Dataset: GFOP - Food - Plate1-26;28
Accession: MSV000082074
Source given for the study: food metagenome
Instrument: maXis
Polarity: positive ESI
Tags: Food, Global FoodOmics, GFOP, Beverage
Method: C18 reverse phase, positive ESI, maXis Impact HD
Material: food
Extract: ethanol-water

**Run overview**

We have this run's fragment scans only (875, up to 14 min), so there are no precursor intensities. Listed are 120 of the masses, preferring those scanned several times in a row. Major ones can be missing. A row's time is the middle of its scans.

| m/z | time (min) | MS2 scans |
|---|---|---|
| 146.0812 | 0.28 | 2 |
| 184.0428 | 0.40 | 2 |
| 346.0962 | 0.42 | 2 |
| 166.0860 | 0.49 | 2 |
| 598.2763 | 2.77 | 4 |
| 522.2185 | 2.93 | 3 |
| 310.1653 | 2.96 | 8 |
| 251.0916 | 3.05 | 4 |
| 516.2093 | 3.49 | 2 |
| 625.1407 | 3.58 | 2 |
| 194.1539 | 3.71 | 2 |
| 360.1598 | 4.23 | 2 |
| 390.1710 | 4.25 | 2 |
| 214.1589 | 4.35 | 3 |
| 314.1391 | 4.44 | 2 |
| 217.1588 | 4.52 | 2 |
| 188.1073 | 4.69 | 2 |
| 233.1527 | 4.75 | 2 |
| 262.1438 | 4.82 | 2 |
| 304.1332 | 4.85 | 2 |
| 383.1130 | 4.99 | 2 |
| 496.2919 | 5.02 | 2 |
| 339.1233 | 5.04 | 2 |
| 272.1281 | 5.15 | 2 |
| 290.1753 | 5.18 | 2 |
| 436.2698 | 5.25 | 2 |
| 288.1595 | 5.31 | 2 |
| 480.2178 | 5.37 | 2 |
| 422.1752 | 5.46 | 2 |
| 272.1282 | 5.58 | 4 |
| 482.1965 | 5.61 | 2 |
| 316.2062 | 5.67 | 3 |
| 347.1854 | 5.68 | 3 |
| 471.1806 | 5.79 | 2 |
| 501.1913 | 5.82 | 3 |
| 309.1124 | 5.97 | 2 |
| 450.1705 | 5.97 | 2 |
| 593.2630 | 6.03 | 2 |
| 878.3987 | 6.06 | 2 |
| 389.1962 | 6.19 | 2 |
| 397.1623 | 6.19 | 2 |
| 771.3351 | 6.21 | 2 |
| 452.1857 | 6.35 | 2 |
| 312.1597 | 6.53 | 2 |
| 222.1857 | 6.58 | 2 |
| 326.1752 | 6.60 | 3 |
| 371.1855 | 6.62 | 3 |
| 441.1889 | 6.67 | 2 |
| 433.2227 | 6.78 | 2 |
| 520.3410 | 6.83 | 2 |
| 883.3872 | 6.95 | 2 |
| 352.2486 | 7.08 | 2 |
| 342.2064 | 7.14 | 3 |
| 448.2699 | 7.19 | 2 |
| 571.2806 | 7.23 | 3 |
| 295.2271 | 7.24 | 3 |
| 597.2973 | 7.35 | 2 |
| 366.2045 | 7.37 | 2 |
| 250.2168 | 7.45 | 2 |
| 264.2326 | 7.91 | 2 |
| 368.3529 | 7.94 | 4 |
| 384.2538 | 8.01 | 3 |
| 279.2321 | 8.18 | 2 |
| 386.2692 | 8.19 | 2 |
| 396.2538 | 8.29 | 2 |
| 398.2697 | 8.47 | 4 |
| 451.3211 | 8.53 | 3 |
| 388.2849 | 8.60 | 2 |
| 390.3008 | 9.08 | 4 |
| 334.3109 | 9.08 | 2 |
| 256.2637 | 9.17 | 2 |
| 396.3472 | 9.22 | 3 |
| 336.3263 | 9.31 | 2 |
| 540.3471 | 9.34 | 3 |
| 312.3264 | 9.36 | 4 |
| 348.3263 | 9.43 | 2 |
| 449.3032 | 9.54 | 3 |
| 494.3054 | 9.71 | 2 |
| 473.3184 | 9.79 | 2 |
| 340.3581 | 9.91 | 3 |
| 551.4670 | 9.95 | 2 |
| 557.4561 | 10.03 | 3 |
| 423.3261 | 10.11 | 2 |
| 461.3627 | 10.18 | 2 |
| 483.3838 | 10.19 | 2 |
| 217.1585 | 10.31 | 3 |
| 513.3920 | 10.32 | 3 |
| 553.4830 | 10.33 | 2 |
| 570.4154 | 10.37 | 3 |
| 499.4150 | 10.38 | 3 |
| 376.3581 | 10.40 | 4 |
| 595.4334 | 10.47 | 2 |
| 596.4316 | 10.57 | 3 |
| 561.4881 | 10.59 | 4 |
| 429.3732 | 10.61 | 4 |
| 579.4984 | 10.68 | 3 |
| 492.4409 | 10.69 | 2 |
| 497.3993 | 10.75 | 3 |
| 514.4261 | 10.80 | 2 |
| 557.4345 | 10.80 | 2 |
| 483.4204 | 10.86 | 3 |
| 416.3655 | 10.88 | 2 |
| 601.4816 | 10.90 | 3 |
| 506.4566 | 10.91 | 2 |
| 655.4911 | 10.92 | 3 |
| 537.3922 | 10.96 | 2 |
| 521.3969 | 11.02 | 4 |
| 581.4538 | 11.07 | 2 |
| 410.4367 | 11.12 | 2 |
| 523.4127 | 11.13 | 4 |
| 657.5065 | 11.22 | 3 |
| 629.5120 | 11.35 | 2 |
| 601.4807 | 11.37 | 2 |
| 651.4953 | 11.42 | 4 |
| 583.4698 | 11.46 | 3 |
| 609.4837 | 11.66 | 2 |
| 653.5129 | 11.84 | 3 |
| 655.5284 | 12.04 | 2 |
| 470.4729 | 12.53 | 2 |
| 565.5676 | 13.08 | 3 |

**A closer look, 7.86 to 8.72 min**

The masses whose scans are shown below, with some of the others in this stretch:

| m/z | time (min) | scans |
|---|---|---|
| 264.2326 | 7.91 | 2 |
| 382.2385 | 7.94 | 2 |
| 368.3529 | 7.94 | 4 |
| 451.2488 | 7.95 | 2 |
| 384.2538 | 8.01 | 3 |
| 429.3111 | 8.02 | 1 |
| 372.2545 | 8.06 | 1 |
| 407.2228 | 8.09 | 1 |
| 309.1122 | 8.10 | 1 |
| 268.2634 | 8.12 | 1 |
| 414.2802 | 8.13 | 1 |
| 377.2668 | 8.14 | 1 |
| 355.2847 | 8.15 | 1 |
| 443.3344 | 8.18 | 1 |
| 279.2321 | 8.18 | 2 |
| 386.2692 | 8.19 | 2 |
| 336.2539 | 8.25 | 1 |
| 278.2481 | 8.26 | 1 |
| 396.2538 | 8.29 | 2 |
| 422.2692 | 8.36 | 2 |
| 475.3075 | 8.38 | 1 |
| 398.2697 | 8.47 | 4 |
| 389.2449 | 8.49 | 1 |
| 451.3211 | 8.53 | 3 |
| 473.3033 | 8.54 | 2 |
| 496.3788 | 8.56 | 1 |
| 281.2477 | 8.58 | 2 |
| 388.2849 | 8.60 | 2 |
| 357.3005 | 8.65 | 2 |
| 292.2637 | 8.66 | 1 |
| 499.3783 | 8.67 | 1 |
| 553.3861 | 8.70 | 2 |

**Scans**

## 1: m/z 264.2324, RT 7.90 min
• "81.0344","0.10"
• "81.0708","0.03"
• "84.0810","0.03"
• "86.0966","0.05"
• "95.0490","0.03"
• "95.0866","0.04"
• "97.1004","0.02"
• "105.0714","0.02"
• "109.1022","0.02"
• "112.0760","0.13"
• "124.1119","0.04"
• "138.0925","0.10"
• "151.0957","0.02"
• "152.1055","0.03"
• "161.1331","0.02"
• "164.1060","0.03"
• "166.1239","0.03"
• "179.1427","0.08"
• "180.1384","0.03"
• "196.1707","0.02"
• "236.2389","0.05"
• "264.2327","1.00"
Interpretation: Tentatively the lipid FA 12:2 amide of piperidine (C17H29NO, [M+H]+). A better scan would help confirm this.
Peak formulas, by exact mass:
  81.0344 C5H5O+
  84.0810 C5H10N+
  86.0966 C5H12N+
  95.0490 C6H7O+
  97.1004 C7H13+
  112.0760 C6H10NO+
  124.1119 C8H14N+
  161.1331 C12H17+
  164.1060 C10H14NO+
  179.1427 C12H19O+ (C5H11N lost)
  180.1384 C11H18NO+ (C6H12 lost)
  264.2327 C17H30NO+ precursor

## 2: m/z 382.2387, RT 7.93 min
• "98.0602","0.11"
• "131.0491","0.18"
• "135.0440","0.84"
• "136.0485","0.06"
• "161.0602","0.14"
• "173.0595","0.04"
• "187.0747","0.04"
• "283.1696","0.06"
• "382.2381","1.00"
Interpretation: [M+H]+ of C24H31NO3; a weak lead is O=C(C=CC=CCCCCCCC=Cc1ccc2c(c1)OCO2)N1CCCC1 or something close to it. Likely class: Benzodioxoles.
Peak formulas, by exact mass:
  98.0602 C5H8NO+
  131.0491 C9H7O+
  135.0440 C8H7O2+
  161.0602 C10H9O2+
  173.0595 C11H9O2+
  187.0747 C12H11O2+
  283.1696 C19H23O2+ (C5H9NO lost)
  382.2381 C24H32NO3+ precursor

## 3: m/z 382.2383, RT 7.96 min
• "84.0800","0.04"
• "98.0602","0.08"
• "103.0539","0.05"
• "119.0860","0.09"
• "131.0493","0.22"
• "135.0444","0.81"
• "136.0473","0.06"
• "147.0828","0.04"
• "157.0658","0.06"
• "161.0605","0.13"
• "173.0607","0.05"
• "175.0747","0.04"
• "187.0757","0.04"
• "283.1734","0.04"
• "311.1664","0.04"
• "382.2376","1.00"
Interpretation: The ion is C24H32NO3+. Likely class: Benzodioxoles.
Peak formulas, by exact mass:
  84.0800 C5H10N+
  98.0602 C5H8NO+
  103.0539 C8H7+
  119.0860 C9H11+
  131.0493 C9H7O+
  135.0444 C8H7O2+
  161.0605 C10H9O2+
  175.0747 C11H11O2+
  187.0757 C12H11O2+
  382.2376 C24H32NO3+ precursor

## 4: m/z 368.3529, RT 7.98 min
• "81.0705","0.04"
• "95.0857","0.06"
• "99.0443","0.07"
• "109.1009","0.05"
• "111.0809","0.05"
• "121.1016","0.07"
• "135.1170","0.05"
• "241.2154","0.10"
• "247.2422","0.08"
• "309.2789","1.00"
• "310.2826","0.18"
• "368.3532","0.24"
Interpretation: Ion C23H46NO2+, likely [M]+ of C23H46NO2; structure open.
Peak formulas, by exact mass:
  81.0705 C6H9+
  95.0857 C7H11+
  99.0443 C5H7O2+
  109.1009 C8H13+
  111.0809 C7H11O+
  121.1016 C9H13+
  135.1170 C10H15+
  241.2154 C15H29O2+
  309.2789 C20H37O2+ (C3H9N lost)
  368.3532 C23H46NO2+ precursor

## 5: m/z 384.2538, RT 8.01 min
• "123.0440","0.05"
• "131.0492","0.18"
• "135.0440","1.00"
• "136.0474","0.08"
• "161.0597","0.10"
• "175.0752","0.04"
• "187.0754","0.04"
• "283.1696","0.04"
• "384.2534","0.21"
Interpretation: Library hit: guineensine; C24H33NO3; [M+H]+; C(C=Cc1ccc2c(c1)OCO2)CCCCCC=CC=CC(=O)NCC(C)C. The spectrum does not place double bonds or branches. Class: Organoheterocyclic compounds > Benzodioxoles.
Peak formulas, by exact mass:
  123.0440 C7H7O2+
  131.0492 C9H7O+
  135.0440 C8H7O2+
  161.0597 C10H9O2+
  175.0752 C11H11O2+
  187.0754 C12H11O2+
  283.1696 C19H23O2+
  384.2534 C24H34NO3+ precursor

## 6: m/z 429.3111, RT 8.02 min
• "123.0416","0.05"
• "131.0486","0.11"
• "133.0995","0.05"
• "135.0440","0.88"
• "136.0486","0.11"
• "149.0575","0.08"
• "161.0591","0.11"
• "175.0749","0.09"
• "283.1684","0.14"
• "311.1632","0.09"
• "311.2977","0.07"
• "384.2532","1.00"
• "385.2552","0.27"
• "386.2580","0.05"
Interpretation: Ion formula probably C26H41N2O3+.
Peak formulas, by exact mass:
  131.0486 C9H7O+
  135.0440 C8H7O2+
  161.0591 C10H9O2+
  175.0749 C11H11O2+
  283.1684 C19H23O2+
  384.2532 C24H34NO3+ (C2H7N lost)

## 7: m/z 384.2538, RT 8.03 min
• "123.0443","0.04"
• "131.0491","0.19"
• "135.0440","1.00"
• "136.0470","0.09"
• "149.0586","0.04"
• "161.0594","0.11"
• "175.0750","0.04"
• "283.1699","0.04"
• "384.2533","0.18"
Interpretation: Neutral formula C24H33NO3 ([M+H]+); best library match guineensine, SMILES CC(C)CNC(=O)C=CC=CCCCCCCC=Cc1ccc2c(c1)OCO2. Chain isomers are possible. (Organoheterocyclic compounds / Benzodioxoles).
Peak formulas, by exact mass:
  123.0443 C7H7O2+
  131.0491 C9H7O+
  135.0440 C8H7O2+
  161.0594 C10H9O2+
  175.0750 C11H11O2+
  283.1699 C19H23O2+
  384.2533 C24H34NO3+ precursor

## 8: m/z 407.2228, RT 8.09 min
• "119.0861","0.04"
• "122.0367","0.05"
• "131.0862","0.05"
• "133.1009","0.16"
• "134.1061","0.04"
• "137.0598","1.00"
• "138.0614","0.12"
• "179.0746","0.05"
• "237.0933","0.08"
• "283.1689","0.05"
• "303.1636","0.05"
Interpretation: By mass alone: 137.0598 C8H9O2+, 133.1009 C10H13+.

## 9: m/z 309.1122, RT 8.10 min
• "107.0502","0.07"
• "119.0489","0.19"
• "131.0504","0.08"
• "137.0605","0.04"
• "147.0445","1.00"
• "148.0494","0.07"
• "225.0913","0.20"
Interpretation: [M+H]+, C19H16O4, O=C(C=Cc1ccc(O)cc1)CC(=O)C=Cc1ccc(O)cc1, Bisdemethoxycurcumin [level 2] The isomer 5-hydroxy-1,7-bis(4-hydroxyphenyl)hepta-1,4,6-trien-3-one (O=C(C=Cc1ccc(O)cc1)C=C(O)C=Cc1ccc(O)cc1) fits about as well. Class: Phenylpropanoids and polyketides > Diarylheptanoids.
Peak formulas, by exact mass:
  119.0489 C8H7O+
  147.0445 C9H7O2+
  225.0913 C15H13O2+ (C4H4O2 lost)

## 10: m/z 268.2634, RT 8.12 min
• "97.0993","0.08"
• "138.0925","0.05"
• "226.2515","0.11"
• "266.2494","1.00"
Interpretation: The ion is C17H34NO+. A better scan would help confirm this.

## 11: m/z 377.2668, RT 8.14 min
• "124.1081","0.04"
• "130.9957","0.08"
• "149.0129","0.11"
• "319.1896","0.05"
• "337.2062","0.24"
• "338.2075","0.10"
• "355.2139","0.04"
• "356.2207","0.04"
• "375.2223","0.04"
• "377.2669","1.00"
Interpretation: Ion formula probably C21H38NaO4+. A better scan would help confirm this.

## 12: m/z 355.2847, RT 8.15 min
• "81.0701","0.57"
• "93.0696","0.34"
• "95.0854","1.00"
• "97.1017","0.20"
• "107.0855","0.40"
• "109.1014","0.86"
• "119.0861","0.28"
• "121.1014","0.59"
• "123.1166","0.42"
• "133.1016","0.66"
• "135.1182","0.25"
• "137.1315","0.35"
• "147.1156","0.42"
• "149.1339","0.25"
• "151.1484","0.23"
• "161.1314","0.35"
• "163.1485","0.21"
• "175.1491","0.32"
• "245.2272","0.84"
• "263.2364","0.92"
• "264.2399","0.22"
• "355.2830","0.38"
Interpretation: Ion C21H39O4+, likely [M+H]+ of C21H38O4; structure open.
Peak formulas, by exact mass:
  81.0701 C6H9+
  93.0696 C7H9+
  95.0854 C7H11+
  97.1017 C7H13+
  107.0855 C8H11+
  109.1014 C8H13+
  119.0861 C9H11+
  121.1014 C9H13+
  123.1166 C9H15+
  133.1016 C10H13+
  137.1315 C10H17+
  151.1484 C11H19+
  161.1314 C12H17+
  163.1485 C12H19+
  245.2272 C18H29+
  263.2364 C18H31O+ (C3H8O3 lost)
  355.2830 C21H39O4+ precursor

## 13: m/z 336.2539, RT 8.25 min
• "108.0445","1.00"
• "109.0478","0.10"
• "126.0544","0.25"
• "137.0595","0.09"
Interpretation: Ion C20H34NO3+, likely [M+H]+ of C20H33NO3; structure open.
Peak formulas, by exact mass:
  108.0445 C6H6NO+
  126.0544 C6H8NO2+
  137.0595 C8H9O2+

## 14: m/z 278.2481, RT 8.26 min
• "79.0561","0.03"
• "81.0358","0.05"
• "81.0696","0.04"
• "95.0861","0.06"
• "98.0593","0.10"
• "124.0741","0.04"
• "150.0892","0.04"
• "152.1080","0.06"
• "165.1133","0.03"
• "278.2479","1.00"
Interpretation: Ion C18H32NO+, likely [M+H]+ of C18H31NO; structure open.

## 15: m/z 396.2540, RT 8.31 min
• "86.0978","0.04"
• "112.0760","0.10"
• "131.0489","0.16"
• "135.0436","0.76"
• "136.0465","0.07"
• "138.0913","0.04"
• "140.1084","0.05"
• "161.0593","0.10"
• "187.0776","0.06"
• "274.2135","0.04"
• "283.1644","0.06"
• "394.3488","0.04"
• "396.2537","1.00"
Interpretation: [M+H]+ of C25H33NO3: Piperchabamide c, O=C(C=CC=CCCCCCCC=Cc1ccc2c(c1)OCO2)N1CCCCC1, or an isomer much like it. Likely class: Benzodioxoles.
Possible structures for C25H33NO3 [M+H]+ (probability):
  0.48 Piperchabamide c, O=C(C=CC=CCCCCCCC=Cc1ccc2c(c1)OCO2)N1CCCCC1
  0.52 something else
Peak formulas, by exact mass:
  112.0760 C6H10NO+
  131.0489 C9H7O+
  135.0436 C8H7O2+
  138.0913 C8H12NO+
  161.0593 C10H9O2+
  396.2537 C25H34NO3+ precursor

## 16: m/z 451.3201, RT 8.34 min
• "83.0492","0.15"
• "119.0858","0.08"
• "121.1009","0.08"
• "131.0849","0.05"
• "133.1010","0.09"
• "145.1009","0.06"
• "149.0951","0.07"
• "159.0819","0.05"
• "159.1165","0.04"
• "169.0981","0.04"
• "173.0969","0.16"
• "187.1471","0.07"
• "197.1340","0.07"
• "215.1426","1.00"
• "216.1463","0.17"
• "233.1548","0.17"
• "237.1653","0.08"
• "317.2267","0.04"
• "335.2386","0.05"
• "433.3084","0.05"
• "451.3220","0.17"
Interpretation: The ion is C30H43O3+.
Peak formulas, by exact mass:
  83.0492 C5H7O+
  119.0858 C9H11+
  121.1009 C9H13+
  131.0849 C10H11+
  133.1010 C10H13+
  145.1009 C11H13+
  149.0951 C10H13O+
  159.1165 C12H15+
  173.0969 C12H13O+
  187.1471 C14H19+
  215.1426 C15H19O+
  317.2267 C24H29+
  433.3084 C30H41O2+ (H2O lost)

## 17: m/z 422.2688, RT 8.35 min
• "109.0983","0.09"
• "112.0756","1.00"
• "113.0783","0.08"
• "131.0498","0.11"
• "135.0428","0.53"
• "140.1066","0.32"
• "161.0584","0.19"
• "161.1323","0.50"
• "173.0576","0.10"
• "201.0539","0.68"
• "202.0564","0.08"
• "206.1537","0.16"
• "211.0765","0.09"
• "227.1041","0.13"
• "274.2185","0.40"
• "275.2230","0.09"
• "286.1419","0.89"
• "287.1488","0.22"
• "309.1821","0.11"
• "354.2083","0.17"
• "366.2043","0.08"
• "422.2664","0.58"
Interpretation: By mass alone: 161.1323 C12H17+, 140.1066 C8H14NO+, 112.0756 C6H10NO+. Tentative formulas, best first: C19H40N3O5S+, score 0.14.

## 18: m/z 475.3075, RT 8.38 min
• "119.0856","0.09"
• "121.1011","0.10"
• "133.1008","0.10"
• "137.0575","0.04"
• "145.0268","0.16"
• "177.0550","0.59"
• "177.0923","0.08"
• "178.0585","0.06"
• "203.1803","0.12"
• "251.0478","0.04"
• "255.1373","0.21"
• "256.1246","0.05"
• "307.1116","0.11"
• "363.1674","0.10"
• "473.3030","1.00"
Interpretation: By mass alone: 133.1008 C10H13+, 121.1011 C9H13+, 119.0856 C9H11+.

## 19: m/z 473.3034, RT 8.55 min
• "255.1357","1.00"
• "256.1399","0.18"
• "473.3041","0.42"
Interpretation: Ion formula probably C30H42NaO3+.
Peak formulas, by exact mass:
  255.1357 C15H20NaO2+
  473.3041 C30H42NaO3+ precursor

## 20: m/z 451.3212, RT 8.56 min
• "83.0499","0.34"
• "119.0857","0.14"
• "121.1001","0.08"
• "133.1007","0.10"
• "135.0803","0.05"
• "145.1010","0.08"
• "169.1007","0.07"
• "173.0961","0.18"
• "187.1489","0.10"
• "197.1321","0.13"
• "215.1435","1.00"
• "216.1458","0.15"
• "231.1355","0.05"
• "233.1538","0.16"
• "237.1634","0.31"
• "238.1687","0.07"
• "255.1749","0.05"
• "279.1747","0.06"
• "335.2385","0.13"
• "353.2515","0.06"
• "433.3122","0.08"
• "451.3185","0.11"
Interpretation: The ion is C30H43O3+.
Peak formulas, by exact mass:
  83.0499 C5H7O+
  119.0857 C9H11+
  133.1007 C10H13+
  135.0803 C9H11O+
  145.1010 C11H13+
  169.1007 C13H13+
  173.0961 C12H13O+
  187.1489 C14H19+
  197.1321 C15H17+
  215.1435 C15H19O+
  233.1538 C15H21O2+
  237.1634 C18H21+
  255.1749 C18H23O+
  279.1747 C20H23O+
  451.3185 C30H43O3+ precursor

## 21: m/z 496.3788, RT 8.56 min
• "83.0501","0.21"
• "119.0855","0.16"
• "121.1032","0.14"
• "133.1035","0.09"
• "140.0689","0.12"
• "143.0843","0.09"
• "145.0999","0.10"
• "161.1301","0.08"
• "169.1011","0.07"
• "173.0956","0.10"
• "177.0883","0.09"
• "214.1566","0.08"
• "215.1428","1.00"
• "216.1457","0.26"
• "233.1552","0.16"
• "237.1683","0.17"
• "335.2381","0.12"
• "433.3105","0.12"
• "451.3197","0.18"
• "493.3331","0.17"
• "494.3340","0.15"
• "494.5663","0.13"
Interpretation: Neutral losses: C2H7N to 451.3197. By mass alone: 169.1011 C13H13+, 119.0855 C9H11+. Tentative formulas, best first: C32H50NO3+, score 0.36.

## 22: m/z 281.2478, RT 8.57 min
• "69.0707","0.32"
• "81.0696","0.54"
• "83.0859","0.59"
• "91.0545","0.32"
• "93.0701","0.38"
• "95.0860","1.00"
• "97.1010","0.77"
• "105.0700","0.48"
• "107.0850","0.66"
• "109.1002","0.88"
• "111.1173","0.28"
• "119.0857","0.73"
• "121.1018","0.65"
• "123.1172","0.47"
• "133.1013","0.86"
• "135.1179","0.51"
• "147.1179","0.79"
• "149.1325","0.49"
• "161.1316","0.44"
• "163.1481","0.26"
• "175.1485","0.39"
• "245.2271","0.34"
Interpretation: The ion is C18H33O2+. Likely class: Fatty Acyls.
Peak formulas, by exact mass:
  69.0707 C5H9+
  81.0696 C6H9+
  83.0859 C6H11+
  91.0545 C7H7+
  93.0701 C7H9+
  95.0860 C7H11+
  97.1010 C7H13+
  105.0700 C8H9+
  107.0850 C8H11+
  109.1002 C8H13+
  111.1173 C8H15+
  119.0857 C9H11+
  121.1018 C9H13+
  123.1172 C9H15+
  133.1013 C10H13+
  149.1325 C11H17+
  163.1481 C12H19+
  245.2271 C18H29+ (2 H2O lost)

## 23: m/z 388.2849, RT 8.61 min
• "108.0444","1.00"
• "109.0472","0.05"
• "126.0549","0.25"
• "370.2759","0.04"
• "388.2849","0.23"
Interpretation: Ion formula probably C24H38NO3+.
Peak formulas, by exact mass:
  108.0444 C6H6NO+
  126.0549 C6H8NO2+
  388.2849 C24H38NO3+ precursor

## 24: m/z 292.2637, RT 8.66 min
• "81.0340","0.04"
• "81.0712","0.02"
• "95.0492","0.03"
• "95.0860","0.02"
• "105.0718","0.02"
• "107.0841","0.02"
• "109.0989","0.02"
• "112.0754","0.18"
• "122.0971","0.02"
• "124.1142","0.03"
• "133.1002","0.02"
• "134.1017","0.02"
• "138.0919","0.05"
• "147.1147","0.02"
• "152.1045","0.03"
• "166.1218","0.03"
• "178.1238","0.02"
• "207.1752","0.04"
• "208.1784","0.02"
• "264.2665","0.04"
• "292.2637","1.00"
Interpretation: Tentative formulas, best first: C19H34NO+, score 0.57. The first would be C19H33NO as [M+H]+. If C19H34NO+: fragments: 207.1752 C14H23O+, 166.1218 C10H16NO+, 138.0919 C8H12NO+, 133.1002 C10H13+, 122.0971 C8H12N+, 112.0754 C6H10NO+, 95.0860 C7H11+, 95.0492 C6H7O+, 81.0340 C5H5O+.

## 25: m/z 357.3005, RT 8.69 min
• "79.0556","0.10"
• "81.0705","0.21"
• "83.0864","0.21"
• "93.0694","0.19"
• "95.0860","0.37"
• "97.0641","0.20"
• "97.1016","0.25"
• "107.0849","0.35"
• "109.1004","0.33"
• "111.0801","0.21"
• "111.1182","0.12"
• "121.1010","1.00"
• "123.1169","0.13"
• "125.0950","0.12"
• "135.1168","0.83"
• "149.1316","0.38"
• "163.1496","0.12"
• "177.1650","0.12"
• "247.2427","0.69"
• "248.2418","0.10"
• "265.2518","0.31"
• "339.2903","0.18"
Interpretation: C21H40O4, seen as [M+H]+: MG 18:1. Belongs to monoacylglycerol.
Peak formulas, by exact mass:
  81.0705 C6H9+
  83.0864 C6H11+
  93.0694 C7H9+
  95.0860 C7H11+
  97.0641 C6H9O+
  97.1016 C7H13+
  107.0849 C8H11+
  109.1004 C8H13+
  111.0801 C7H11O+
  121.1010 C9H13+
  123.1169 C9H15+
  135.1168 C10H15+
  149.1316 C11H17+
  247.2427 C18H31+
  265.2518 C18H33O+ (C3H8O3 lost)
  339.2903 C21H39O3+ (H2O lost)

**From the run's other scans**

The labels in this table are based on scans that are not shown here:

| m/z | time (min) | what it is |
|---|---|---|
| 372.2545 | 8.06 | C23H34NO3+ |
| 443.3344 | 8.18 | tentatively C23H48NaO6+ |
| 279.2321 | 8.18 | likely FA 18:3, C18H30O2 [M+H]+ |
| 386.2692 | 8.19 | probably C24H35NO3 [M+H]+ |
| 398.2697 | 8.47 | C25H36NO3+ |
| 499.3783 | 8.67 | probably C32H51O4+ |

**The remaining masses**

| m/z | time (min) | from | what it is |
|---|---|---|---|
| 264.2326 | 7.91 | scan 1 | tentatively FA 12:2 amide of piperidine, C17H29NO [M+H]+ |
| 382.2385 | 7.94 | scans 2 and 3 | tentatively O=C(C=CC=CCCCCCCC=Cc1ccc2c(c1)OCO2)N1CCCC1 or an isomer, C24H31NO3 [M+H]+ |
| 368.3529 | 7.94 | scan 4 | probably C23H46NO2 [M]+ |
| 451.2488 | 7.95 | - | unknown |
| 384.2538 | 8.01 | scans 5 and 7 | putatively guineensine or an isomer, C24H33NO3 [M+H]+ |
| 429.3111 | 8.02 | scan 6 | tentatively C26H41N2O3+ |
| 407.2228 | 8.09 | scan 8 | unknown |
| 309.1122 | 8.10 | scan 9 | putatively Bisdemethoxycurcumin or an isomer, C19H16O4 [M+H]+ |
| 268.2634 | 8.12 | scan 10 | probably C17H34NO+ |
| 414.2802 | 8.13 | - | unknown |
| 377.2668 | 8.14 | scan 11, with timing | probably [M+Na]+ of the molecule that gives 355.2847 (C21H38O4) |
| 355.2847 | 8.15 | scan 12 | probably C21H38O4 [M+H]+ |
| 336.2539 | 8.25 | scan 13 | probably C20H33NO3 [M+H]+ |
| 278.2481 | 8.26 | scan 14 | probably C18H31NO [M+H]+ |
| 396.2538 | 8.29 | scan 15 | Piperchabamide c or an isomer, C25H33NO3 [M+H]+ |
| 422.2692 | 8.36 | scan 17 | unknown |
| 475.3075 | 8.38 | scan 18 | unknown |
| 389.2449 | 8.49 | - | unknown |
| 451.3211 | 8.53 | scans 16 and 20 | C30H43O3+ |
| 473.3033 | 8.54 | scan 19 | tentatively C30H42NaO3+ |
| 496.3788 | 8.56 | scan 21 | unknown |
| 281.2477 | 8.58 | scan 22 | C18H33O2+ |
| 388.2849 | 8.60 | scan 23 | tentatively C24H38NO3+ |
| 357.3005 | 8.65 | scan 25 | putatively MG 18:1, C21H40O4 [M+H]+ |
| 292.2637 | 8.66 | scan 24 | unknown |
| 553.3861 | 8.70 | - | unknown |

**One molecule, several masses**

- At 8.15 min, 2 masses probably come from one molecule, C21H38O4: 355.2847 [M+H]+ and 377.2668 [M+Na]+.